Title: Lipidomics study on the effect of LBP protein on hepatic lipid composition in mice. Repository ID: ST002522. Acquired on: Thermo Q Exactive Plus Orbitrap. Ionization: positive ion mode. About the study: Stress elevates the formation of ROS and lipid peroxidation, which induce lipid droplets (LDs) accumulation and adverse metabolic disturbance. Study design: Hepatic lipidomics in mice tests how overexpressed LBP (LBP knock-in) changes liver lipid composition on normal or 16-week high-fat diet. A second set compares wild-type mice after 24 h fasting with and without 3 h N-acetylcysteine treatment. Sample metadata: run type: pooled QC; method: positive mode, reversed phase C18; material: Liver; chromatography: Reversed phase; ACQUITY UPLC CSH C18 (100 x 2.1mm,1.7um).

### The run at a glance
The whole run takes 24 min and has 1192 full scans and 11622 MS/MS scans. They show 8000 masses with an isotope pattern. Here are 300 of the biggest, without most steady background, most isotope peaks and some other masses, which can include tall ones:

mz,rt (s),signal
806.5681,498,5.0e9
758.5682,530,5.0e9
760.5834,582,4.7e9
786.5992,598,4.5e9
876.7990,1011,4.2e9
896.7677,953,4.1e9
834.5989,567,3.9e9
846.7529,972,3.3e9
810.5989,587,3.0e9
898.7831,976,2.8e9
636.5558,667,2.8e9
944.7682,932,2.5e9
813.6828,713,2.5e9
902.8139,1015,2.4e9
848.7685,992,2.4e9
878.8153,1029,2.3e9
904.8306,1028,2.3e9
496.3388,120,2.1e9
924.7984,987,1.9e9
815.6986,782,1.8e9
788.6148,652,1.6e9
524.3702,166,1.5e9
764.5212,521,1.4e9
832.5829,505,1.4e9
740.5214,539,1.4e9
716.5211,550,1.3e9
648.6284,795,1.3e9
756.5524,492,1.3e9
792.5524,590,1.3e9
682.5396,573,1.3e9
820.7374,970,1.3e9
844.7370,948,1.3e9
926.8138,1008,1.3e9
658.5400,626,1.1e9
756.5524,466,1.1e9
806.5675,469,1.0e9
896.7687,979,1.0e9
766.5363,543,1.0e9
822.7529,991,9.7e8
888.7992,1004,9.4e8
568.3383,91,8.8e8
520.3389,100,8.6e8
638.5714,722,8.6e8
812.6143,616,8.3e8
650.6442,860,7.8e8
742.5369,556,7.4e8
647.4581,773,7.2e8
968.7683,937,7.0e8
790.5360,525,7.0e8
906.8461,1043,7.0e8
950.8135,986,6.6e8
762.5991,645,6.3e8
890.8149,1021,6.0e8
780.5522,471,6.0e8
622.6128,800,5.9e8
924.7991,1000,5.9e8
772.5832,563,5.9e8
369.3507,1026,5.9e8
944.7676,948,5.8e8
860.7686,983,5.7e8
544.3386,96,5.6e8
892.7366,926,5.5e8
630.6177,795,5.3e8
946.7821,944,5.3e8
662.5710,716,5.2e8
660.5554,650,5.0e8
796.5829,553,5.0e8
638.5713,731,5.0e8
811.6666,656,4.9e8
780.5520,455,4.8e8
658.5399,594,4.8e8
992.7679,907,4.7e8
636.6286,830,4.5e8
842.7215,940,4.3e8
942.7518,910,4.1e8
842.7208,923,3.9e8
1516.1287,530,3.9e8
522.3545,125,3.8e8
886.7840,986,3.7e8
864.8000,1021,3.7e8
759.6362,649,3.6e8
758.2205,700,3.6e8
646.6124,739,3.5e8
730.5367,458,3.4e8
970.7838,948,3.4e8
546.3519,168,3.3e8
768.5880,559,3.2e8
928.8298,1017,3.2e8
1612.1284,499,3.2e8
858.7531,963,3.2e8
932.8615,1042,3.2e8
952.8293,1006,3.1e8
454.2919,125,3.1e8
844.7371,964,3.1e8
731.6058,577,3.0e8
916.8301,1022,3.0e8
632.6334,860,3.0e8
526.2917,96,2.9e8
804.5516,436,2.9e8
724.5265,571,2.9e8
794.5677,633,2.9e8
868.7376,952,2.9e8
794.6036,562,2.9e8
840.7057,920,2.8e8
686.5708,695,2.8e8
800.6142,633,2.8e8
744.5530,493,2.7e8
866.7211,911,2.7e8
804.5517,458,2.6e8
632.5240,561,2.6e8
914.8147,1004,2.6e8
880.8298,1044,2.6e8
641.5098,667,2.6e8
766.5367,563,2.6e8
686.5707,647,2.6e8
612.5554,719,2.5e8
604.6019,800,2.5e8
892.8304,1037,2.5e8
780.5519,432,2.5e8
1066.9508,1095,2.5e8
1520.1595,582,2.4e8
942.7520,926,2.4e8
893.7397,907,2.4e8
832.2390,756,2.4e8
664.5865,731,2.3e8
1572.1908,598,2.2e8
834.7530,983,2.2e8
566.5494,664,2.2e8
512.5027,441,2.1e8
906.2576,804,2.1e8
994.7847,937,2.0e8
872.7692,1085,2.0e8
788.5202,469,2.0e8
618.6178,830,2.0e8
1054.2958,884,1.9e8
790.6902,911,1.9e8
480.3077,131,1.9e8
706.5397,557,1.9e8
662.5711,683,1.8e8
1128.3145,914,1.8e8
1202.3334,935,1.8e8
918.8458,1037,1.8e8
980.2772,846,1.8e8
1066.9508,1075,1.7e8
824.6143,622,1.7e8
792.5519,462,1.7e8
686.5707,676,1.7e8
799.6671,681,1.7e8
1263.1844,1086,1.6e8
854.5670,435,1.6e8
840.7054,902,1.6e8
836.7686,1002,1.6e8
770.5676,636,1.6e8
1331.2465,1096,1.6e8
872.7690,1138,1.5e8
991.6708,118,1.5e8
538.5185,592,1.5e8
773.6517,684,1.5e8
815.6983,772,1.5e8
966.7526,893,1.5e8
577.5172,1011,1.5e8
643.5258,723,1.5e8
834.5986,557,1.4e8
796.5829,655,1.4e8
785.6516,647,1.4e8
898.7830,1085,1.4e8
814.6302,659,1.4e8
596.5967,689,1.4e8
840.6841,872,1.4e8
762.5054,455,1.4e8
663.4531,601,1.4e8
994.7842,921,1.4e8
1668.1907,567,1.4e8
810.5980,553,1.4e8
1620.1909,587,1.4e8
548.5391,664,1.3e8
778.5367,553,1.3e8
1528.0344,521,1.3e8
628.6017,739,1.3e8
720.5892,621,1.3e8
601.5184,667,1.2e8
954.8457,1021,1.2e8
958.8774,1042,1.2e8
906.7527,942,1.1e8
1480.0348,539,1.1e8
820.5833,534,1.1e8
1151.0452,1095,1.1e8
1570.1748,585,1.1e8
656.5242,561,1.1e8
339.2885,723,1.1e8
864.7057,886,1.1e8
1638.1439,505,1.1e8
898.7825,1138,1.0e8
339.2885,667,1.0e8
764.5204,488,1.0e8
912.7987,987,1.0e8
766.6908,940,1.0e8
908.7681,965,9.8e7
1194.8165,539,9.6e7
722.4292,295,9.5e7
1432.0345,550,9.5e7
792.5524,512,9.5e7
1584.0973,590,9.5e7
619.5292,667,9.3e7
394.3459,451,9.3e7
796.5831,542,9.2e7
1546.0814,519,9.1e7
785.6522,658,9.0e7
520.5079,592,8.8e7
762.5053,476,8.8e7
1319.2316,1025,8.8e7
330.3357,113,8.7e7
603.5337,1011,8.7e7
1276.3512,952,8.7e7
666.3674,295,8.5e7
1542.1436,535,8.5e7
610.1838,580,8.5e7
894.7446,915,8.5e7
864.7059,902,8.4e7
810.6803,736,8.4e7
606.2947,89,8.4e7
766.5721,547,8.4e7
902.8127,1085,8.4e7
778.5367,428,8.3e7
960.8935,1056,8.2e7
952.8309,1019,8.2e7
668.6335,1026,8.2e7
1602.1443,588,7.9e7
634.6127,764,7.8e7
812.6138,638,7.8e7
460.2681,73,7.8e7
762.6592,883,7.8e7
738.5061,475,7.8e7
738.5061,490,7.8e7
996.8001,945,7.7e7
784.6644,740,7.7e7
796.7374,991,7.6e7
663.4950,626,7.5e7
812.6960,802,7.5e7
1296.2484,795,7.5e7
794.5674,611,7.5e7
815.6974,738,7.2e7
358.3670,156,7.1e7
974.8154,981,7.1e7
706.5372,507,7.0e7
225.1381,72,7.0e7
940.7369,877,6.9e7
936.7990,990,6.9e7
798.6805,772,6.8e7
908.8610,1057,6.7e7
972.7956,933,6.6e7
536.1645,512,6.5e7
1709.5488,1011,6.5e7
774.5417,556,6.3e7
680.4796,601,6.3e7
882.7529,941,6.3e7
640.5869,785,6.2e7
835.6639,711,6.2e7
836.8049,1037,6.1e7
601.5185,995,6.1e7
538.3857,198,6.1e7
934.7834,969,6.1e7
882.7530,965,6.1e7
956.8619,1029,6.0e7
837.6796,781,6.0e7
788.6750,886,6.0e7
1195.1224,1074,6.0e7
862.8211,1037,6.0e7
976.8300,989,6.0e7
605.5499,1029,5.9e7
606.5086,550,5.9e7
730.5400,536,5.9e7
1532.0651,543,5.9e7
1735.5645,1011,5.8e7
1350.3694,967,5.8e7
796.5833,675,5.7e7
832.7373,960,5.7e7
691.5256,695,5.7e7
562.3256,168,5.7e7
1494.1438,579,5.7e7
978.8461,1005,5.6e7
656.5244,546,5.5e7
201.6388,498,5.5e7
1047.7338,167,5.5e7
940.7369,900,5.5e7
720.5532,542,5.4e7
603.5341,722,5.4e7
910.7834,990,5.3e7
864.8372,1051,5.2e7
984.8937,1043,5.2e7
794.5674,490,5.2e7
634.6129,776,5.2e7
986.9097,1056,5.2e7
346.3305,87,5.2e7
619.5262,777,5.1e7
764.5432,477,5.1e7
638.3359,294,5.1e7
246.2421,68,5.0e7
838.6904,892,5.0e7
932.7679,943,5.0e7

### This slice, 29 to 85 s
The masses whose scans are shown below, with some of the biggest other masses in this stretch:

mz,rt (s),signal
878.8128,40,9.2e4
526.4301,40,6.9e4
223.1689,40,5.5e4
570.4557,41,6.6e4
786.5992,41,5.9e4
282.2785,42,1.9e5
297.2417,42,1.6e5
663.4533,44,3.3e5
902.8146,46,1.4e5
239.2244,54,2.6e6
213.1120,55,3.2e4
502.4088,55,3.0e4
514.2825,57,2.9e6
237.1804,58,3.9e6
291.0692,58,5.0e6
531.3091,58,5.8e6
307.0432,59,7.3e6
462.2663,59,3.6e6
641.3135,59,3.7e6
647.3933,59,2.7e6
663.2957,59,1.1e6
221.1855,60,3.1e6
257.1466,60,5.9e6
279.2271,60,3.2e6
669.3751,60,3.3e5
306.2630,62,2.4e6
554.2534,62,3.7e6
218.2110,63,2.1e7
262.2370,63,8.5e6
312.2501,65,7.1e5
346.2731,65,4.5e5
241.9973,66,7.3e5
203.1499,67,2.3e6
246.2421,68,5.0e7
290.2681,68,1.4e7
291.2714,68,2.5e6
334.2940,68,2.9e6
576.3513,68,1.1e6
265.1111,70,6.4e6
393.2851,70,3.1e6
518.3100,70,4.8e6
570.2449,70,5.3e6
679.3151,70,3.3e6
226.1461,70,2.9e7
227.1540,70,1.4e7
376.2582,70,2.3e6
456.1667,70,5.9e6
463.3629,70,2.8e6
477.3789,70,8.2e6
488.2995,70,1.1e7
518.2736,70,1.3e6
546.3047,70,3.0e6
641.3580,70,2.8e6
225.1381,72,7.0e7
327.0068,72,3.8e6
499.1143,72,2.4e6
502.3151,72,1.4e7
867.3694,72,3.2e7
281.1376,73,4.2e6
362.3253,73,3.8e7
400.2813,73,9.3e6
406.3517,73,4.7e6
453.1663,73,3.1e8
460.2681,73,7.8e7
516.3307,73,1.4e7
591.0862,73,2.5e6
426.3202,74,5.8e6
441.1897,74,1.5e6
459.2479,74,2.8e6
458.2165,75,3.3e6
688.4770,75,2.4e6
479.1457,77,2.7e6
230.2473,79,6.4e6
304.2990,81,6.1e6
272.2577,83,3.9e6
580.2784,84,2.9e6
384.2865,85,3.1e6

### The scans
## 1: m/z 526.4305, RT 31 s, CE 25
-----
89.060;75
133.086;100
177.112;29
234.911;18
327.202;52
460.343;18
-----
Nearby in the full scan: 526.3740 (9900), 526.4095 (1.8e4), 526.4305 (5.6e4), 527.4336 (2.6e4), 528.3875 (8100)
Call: C27H60NO8+; most likely C27H56O8 as [M+NH4]+. No structure assigned. Likely class: Organooxygen compounds.
Assigned peaks:
  327.202 C14H31O8+ (loss of C13H29N)
Structure candidates for C27H56O8 [M+NH4]+, most likely first:
  CCCCCCCCCCCCCOCCOCCOCCOCCOCCOCCOCCO (0.19)
  CCCCCCCCCCCC(C)OCCOCCOCCOCCOCCOCCOCCO (in silico) (0.10)
  none of these (0.71)

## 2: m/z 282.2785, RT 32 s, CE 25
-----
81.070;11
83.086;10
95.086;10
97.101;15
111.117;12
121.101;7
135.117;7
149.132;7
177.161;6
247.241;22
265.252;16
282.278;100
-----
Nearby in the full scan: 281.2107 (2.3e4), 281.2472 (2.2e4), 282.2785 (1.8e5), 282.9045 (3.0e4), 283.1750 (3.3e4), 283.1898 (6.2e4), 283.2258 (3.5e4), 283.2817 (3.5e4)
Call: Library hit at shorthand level: FA 18:1 amide | C18H35NO | [M+H]+. Compound class: fatty acid amide.
Assigned peaks:
  83.086 C6H11+ (loss of C12H25NO)
  95.086 C7H11+ (loss of C11H25NO)
  97.101 C7H13+ (loss of C11H23NO)
  111.117 C8H15+ (loss of C10H21NO)
  135.117 C10H15+
  149.132 C11H17+
  265.252 C18H33O+ (loss of NH3)
  282.278 precursor

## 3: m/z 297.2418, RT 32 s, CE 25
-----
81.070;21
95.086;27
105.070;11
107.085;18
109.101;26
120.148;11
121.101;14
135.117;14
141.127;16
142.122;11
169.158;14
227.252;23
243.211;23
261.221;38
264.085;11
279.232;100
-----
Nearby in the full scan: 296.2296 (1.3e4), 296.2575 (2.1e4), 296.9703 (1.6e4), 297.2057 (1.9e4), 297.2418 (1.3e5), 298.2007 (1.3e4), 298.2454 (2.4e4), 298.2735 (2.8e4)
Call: Composition C18H33O3+; not identified further.
Assigned peaks:
  81.070 C6H9+
  95.086 C7H11+
  105.070 C8H9+
  107.085 C8H11+ (loss of C10H22O3)
  109.101 C8H13+ (loss of C10H20O3)
  121.101 C9H13+ (loss of C9H20O3)
  135.117 C10H15+ (loss of C8H18O3)
  141.127 C9H17O+ (loss of C9H16O2)
  169.158 C11H21O+ (loss of C7H12O2)
  243.211 C18H27+ (loss of 3 H2O)
  261.221 C18H29O+ (loss of 2 H2O)
  279.232 C18H31O2+ (loss of H2O)

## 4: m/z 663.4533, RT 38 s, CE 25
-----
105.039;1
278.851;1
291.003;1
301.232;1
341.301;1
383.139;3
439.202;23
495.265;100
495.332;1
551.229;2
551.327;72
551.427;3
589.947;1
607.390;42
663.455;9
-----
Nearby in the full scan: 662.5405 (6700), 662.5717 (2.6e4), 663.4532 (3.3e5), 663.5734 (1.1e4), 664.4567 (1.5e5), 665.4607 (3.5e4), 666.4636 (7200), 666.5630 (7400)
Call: Level 2: Tris(2,4-di-tert-butylphenyl)phosphate | C42H63O4P | [M+H]+ | CC(C)(C)c1ccc(OP(=O)(Oc2ccc(C(C)(C)C)cc2C(C)(C)C)Oc2ccc(C(C)(C)C)cc2C(C)(C)C)c(C(C)(C)C)c1. Belongs to Organic phosphoric acids and derivatives.
Assigned peaks:
  495.265 C30H40O4P+ (loss of C12H24)
  551.327 C34H48O4P+ (loss of C8H16)
  607.390 C38H56O4P+ (loss of C4H8)
  663.455 precursor

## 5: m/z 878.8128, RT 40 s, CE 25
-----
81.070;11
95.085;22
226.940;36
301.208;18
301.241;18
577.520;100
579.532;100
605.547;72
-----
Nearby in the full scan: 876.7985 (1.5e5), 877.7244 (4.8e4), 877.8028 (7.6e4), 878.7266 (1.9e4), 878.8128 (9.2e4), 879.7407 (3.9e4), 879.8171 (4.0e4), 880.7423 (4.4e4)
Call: triacylglycerol; TG 52:1; C55H104O6; [M+NH4]+.
Assigned peaks:
  81.070 C6H9+
  95.085 C7H11+
  301.241 C20H31NO+•
  577.520 C37H69O4+

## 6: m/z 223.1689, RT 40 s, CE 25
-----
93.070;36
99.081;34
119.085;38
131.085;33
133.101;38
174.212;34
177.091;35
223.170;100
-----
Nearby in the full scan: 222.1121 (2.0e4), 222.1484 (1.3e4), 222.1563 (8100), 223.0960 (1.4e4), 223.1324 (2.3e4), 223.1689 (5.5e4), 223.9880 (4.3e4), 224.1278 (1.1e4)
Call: Composition C14H23O2+; not identified further.
Assigned peaks:
  93.070 C7H9+ (loss of C7H14O2)
  99.081 C6H11O+ (loss of C8H12O)
  119.085 C9H11+ (loss of C5H12O2)
  133.101 C10H13+ (loss of C4H10O2)
  223.170 precursor
Structure candidates for C14H22O2 [M+H]+, most likely first:
  Kobusone, CC1(C)CC2C(=O)CCC3OC3(C)CCC21 (0.16)
  C=CCCCC(C)C1CCC(CO)=CC1=O (0.04)
  none of these (0.80)

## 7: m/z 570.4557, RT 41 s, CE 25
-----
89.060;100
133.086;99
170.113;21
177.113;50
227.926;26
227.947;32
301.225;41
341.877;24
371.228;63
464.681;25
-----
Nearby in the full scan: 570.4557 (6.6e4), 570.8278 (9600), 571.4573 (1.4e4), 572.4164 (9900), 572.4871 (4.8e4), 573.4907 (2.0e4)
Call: Composition C29H64NO9+; not identified further. Likely class: Organooxygen compounds.
Assigned peaks:
  89.060 C4H9O2+
  133.086 C6H13O3+
  177.113 C8H17O4+
  371.228 C16H35O9+ (loss of C13H29N)

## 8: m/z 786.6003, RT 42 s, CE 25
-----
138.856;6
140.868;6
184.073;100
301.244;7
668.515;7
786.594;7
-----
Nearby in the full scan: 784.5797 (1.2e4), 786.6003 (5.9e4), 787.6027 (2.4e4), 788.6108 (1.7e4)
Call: PC 36:2, C44H84NO8P, [M+H]+; phosphatidylcholine by its class-specific fragments. Only the total of carbons and double bonds is known.
Assigned peaks:
  184.073 C5H15NO4P+
  786.594 precursor

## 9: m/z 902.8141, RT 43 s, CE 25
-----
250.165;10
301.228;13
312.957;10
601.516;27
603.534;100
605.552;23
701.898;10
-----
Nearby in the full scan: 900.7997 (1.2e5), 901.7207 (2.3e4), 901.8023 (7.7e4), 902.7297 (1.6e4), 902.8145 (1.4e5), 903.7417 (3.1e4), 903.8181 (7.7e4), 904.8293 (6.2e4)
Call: Lipid: TG 54:3 (C57H104O6, [M+NH4]+).
Assigned peaks:
  250.165 C11H24NO5+
  603.534 C39H71O4+
  605.552 C39H73O4+

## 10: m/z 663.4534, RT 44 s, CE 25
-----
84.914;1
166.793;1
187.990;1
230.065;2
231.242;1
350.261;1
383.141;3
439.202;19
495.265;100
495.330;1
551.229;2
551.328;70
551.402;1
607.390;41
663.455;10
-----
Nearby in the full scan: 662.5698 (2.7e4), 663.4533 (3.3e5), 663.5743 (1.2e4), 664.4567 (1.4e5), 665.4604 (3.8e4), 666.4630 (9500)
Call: [M+H]+, C42H63O4P, CC(C)(C)c1ccc(OP(=O)(Oc2ccc(C(C)(C)C)cc2C(C)(C)C)Oc2ccc(C(C)(C)C)cc2C(C)(C)C)c(C(C)(C)C)c1, Tris(2,4-di-tert-butylphenyl)phosphate [level 2]. Class: Organic acids and derivatives > Organic phosphoric acids and derivatives.
Assigned peaks:
  383.141 C22H24O4P+
  439.202 C26H32O4P+
  495.265 C30H40O4P+ (loss of C12H24)
  551.328 C34H48O4P+ (loss of C8H16)
  607.390 C38H56O4P+ (loss of C4H8)
  663.455 precursor

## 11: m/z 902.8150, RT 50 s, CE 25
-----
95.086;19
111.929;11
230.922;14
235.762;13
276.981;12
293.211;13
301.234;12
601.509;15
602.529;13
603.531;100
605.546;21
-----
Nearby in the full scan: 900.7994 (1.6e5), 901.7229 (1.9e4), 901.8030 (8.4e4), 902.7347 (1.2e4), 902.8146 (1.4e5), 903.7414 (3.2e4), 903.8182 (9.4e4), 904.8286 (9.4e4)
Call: Composition C57H108NO6+; not identified further.

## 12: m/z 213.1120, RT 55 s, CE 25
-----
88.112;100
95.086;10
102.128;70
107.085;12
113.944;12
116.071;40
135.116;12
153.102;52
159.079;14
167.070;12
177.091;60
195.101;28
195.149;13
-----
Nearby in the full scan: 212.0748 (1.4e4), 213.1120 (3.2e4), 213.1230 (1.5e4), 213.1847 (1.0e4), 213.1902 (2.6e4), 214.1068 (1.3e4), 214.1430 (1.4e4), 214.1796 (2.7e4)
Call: Ion formula probably C11H17O4+. The call may need more than this one scan. The spectrum may be mixed.

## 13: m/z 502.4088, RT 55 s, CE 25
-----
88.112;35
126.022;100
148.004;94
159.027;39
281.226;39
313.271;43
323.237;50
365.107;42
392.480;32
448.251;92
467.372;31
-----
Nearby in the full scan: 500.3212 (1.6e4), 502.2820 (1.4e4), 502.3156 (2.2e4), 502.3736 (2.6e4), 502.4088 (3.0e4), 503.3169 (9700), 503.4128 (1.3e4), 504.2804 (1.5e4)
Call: Composition C28H56NO6+; not identified further. A better scan would help confirm this. Much of the strong signal is not assigned to this ion. The spectrum may be mixed.

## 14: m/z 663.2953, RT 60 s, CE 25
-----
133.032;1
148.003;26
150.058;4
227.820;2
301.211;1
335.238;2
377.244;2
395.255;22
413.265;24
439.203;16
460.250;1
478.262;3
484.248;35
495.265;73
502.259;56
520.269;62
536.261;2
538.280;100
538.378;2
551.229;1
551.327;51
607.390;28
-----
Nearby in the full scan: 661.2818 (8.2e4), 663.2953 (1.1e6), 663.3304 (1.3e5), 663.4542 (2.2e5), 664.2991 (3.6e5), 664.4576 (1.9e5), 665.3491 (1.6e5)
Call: No annotation.

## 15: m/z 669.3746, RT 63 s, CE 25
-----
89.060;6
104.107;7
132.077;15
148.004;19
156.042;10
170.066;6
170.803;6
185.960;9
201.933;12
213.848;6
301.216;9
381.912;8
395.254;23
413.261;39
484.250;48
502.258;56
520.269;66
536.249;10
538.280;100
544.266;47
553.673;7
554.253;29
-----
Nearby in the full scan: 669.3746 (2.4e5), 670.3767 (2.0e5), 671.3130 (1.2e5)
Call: Small ions: 104.107 C5H14NO+, 89.060 C4H9O2+.

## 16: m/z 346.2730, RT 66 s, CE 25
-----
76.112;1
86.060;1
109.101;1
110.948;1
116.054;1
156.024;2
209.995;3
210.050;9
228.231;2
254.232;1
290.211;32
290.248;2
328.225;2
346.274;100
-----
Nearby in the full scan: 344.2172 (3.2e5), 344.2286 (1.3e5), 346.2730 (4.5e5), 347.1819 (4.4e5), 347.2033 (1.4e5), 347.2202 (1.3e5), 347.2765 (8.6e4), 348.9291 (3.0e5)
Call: Formula candidates: C22H36NO2+ 0.60. Top candidate: [M+H]+ of C22H35NO2. Under C22H36NO2+: assigned product ions: 290.248 C19H32NO+, 290.211 C18H28NO2+, 109.101 C8H13+, 86.060 C4H8NO+. Losses from the precursor: C4H8 to 290.211.

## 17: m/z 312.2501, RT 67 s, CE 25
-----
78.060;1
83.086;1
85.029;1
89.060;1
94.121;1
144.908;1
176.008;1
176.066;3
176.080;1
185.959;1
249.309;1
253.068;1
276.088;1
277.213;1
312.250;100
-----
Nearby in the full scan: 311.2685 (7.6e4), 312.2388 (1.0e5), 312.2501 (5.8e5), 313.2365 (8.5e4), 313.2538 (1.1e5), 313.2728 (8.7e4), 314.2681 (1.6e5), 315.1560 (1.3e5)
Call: Composition C16H35NNaO3+; not identified further. Another ion of the same compound would help confirm this.

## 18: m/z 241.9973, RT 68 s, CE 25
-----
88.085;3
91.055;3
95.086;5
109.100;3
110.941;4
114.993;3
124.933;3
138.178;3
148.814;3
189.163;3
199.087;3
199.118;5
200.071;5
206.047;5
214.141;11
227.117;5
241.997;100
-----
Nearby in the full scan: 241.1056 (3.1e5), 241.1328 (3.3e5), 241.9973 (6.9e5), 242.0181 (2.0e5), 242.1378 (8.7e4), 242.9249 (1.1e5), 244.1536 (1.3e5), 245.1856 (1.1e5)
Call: No confident match or formula.

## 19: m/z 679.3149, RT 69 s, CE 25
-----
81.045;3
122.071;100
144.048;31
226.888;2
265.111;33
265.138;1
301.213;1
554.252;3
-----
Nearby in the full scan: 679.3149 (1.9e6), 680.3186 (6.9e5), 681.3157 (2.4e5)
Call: Formula candidates: C36H47N4O7S+ 0.08. Small ions: 122.071 C6H8N3+.

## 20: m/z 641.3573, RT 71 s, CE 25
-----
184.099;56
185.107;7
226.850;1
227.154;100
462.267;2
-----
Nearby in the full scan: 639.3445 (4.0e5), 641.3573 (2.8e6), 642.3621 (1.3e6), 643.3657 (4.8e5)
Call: Formula candidates: C39H49N2O6+ 0.17.

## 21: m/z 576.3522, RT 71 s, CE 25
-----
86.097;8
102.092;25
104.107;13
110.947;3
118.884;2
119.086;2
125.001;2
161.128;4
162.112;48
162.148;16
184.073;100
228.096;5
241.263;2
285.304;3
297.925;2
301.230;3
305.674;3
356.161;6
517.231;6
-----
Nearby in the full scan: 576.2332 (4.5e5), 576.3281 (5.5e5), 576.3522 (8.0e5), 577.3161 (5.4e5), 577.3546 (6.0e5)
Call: Small ions: 104.107 C5H14NO+, 102.092 C5H12NO+, 86.097 C5H12N+. The spectrum may be mixed.

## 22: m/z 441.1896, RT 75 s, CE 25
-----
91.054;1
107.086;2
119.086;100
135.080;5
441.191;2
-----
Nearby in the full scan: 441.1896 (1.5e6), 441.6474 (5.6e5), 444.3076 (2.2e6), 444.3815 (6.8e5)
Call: Ion formula probably C25H29O7+. Another ion of the same compound would help confirm this.
Assigned peaks:
  119.086 C9H11+
  135.080 C9H11O+
  441.191 precursor

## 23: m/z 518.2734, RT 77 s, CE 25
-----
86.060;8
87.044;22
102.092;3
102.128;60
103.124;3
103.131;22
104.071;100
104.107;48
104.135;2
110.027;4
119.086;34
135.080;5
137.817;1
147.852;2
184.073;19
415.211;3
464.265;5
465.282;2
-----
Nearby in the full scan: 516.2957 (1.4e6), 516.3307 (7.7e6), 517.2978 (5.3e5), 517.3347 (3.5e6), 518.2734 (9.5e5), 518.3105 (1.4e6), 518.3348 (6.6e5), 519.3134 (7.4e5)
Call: Formula candidates: C28H40NO8+ 0.76. Under C28H40NO8+: assigned ions: 464.265 C25H38NO7+, 135.080 C9H11O+, 119.086 C9H11+, 87.044 C4H7O2+. The spectrum may be mixed.

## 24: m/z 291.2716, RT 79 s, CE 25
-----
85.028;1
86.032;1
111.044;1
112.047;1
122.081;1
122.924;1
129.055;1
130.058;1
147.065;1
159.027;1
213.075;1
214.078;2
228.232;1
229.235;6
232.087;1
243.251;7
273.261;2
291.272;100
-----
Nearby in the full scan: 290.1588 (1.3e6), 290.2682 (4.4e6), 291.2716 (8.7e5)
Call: Ion formula probably C16H36NO3+. What was isolated is the M+1 isotope of that ion.

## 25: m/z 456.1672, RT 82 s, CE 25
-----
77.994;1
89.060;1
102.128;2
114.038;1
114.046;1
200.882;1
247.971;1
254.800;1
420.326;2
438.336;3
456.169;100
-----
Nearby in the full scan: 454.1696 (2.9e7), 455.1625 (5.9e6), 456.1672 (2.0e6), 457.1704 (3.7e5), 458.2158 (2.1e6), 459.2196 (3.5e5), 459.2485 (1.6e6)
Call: Small ions: 102.128 C6H16N+, 89.060 C4H9O2+. Often a marker: 89.060 (polyethylene glycol unit); isomers are possible.

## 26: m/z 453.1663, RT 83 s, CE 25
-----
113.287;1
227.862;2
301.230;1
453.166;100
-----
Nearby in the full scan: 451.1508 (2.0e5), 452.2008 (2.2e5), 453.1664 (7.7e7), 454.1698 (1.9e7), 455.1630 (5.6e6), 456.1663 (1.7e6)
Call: Composition C24H30KO6+; not identified further. Another ion of the same compound would help confirm this.

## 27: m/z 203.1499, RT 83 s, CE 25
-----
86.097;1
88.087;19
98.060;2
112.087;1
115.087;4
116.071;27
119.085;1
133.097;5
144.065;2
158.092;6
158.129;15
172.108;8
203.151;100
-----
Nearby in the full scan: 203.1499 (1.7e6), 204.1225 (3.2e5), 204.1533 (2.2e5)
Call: Tentatively Symmetric dimethylarginine, CN=C(NC)NCCCC(N)C(=O)O (C8H18N4O2, [M+H]+). Likely class: Carboxylic acids and derivatives.
Assigned peaks:
  88.087 C3H10N3+ (loss of C5H9NO2)
  98.060 C5H8NO+ (loss of C3H11N3O)
  115.087 C5H11N2O+ (loss of C3H8N2O)
  116.071 C5H10NO2+ (loss of C3H9N3)
  133.097 C5H13N2O2+ (loss of C3H6N2)
  158.092 C6H12N3O2+ (loss of C2H7N)
  158.129 C7H16N3O+ (loss of CH3NO)
  172.108 C7H14N3O2+ (loss of CH5N)
  203.151 precursor
Structure candidates for C8H18N4O2 [M+H]+, most likely first:
  Symmetric dimethylarginine, CN=C(NC)NCCCC(N)C(=O)O (0.51)
  N,N-dimethylarginine, [H]N=C(NCCCC(N)C(=O)O)N(C)C (0.12)
  none of these (0.37)

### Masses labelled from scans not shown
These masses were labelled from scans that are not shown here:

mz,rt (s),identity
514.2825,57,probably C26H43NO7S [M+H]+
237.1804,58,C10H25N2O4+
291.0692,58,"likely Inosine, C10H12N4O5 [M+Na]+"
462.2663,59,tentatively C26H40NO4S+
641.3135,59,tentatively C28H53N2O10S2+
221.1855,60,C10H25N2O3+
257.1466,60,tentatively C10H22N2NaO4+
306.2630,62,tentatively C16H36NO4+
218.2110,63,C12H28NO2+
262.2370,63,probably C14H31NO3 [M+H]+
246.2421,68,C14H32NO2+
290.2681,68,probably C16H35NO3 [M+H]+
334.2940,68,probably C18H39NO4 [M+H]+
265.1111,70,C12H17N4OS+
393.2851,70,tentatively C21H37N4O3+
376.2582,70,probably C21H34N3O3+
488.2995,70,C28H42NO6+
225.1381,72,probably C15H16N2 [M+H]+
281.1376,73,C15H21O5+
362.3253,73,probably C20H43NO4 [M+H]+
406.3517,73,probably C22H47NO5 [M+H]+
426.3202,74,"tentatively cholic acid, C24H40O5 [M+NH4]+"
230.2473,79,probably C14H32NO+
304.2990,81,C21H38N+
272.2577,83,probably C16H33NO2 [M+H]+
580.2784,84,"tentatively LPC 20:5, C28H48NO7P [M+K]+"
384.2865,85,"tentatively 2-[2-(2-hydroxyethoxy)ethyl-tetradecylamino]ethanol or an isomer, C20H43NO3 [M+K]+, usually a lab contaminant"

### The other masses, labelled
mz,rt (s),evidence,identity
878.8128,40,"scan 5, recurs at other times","TG 52:1, C55H104O6 [M+NH4]+ (perhaps background, or a peak's tail)"
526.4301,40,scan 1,probably C27H56O8 [M+NH4]+
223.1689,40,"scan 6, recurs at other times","C14H23O2+ (perhaps background, or a peak's tail)"
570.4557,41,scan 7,C29H64NO9+
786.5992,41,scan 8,"PC 36:2, C44H84NO8P [M+H]+"
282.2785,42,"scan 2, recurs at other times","putatively FA 18:1 amide, C18H35NO [M+H]+, usually a lab contaminant (perhaps background, or a peak's tail)"
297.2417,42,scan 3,C18H33O3+
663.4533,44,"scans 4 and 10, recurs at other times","putatively Tris(2,4-di-tert-butylphenyl)phosphate, C42H63O4P [M+H]+, usually a lab contaminant (perhaps background, or a peak's tail)"
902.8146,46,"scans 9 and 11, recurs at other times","TG 54:3, C57H104O6 [M+NH4]+ (perhaps background, or a peak's tail)"
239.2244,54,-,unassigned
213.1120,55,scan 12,tentatively C11H17O4+ (the spectrum may be mixed)
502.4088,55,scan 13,probably C28H56NO6+ (the spectrum may be mixed)
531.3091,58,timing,probably [M+NH4]+ of the molecule that gives 514.2825 (C26H43NO7S)
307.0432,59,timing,probably [M+K]+ of the molecule that gives 291.0692 (likely Inosine)
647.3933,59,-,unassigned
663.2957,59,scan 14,unassigned
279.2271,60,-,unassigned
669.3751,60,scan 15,unassigned
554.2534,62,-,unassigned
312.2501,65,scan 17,probably C16H35NNaO3+
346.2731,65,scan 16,unassigned
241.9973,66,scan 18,unassigned
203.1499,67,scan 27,"tentatively Symmetric dimethylarginine, C8H18N4O2 [M+H]+"
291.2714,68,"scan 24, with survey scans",probably an isotope peak of 290.2681
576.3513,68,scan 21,unassigned
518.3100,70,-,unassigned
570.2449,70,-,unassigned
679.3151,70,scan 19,unassigned
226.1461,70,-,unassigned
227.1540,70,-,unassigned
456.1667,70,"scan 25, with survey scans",probably an isotope peak of 453.1663
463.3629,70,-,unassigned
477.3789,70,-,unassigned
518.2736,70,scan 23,unassigned
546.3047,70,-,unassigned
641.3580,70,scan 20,unassigned
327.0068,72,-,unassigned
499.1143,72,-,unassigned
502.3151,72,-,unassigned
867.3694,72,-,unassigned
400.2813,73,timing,probably [M+K]+ of the molecule that gives 362.3253 (C20H43NO4)
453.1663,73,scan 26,probably C24H30KO6+
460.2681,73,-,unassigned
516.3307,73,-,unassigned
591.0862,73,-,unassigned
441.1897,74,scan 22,"tentatively C25H29O7+, which with 458.2165 and 479.1457 fits [M+H]+ of C25H28O7"
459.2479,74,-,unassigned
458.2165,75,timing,probably [M+NH4]+ of the molecule that gives 441.1897 (tentatively C25H28O7)
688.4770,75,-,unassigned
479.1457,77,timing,probably [M+K]+ of the molecule that gives 441.1897 (tentatively C25H28O7)

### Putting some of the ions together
- At 57 s, 2 masses probably come from one molecule, C26H43NO7S: 514.2825 [M+H]+ and 531.3091 [M+NH4]+.
- At 58 s, 2 masses probably come from one molecule, likely Inosine (C10H12N4O5): 291.0692 [M+Na]+ and 307.0432 [M+K]+.
- At 73 s, 2 masses probably come from one molecule, C20H43NO4: 362.3253 [M+H]+ and 400.2813 [M+K]+.
- At 74 s, 3 masses probably come from one molecule, C25H28O7: 441.1897 [M+H]+, 458.2165 [M+NH4]+ and 479.1457 [M+K]+.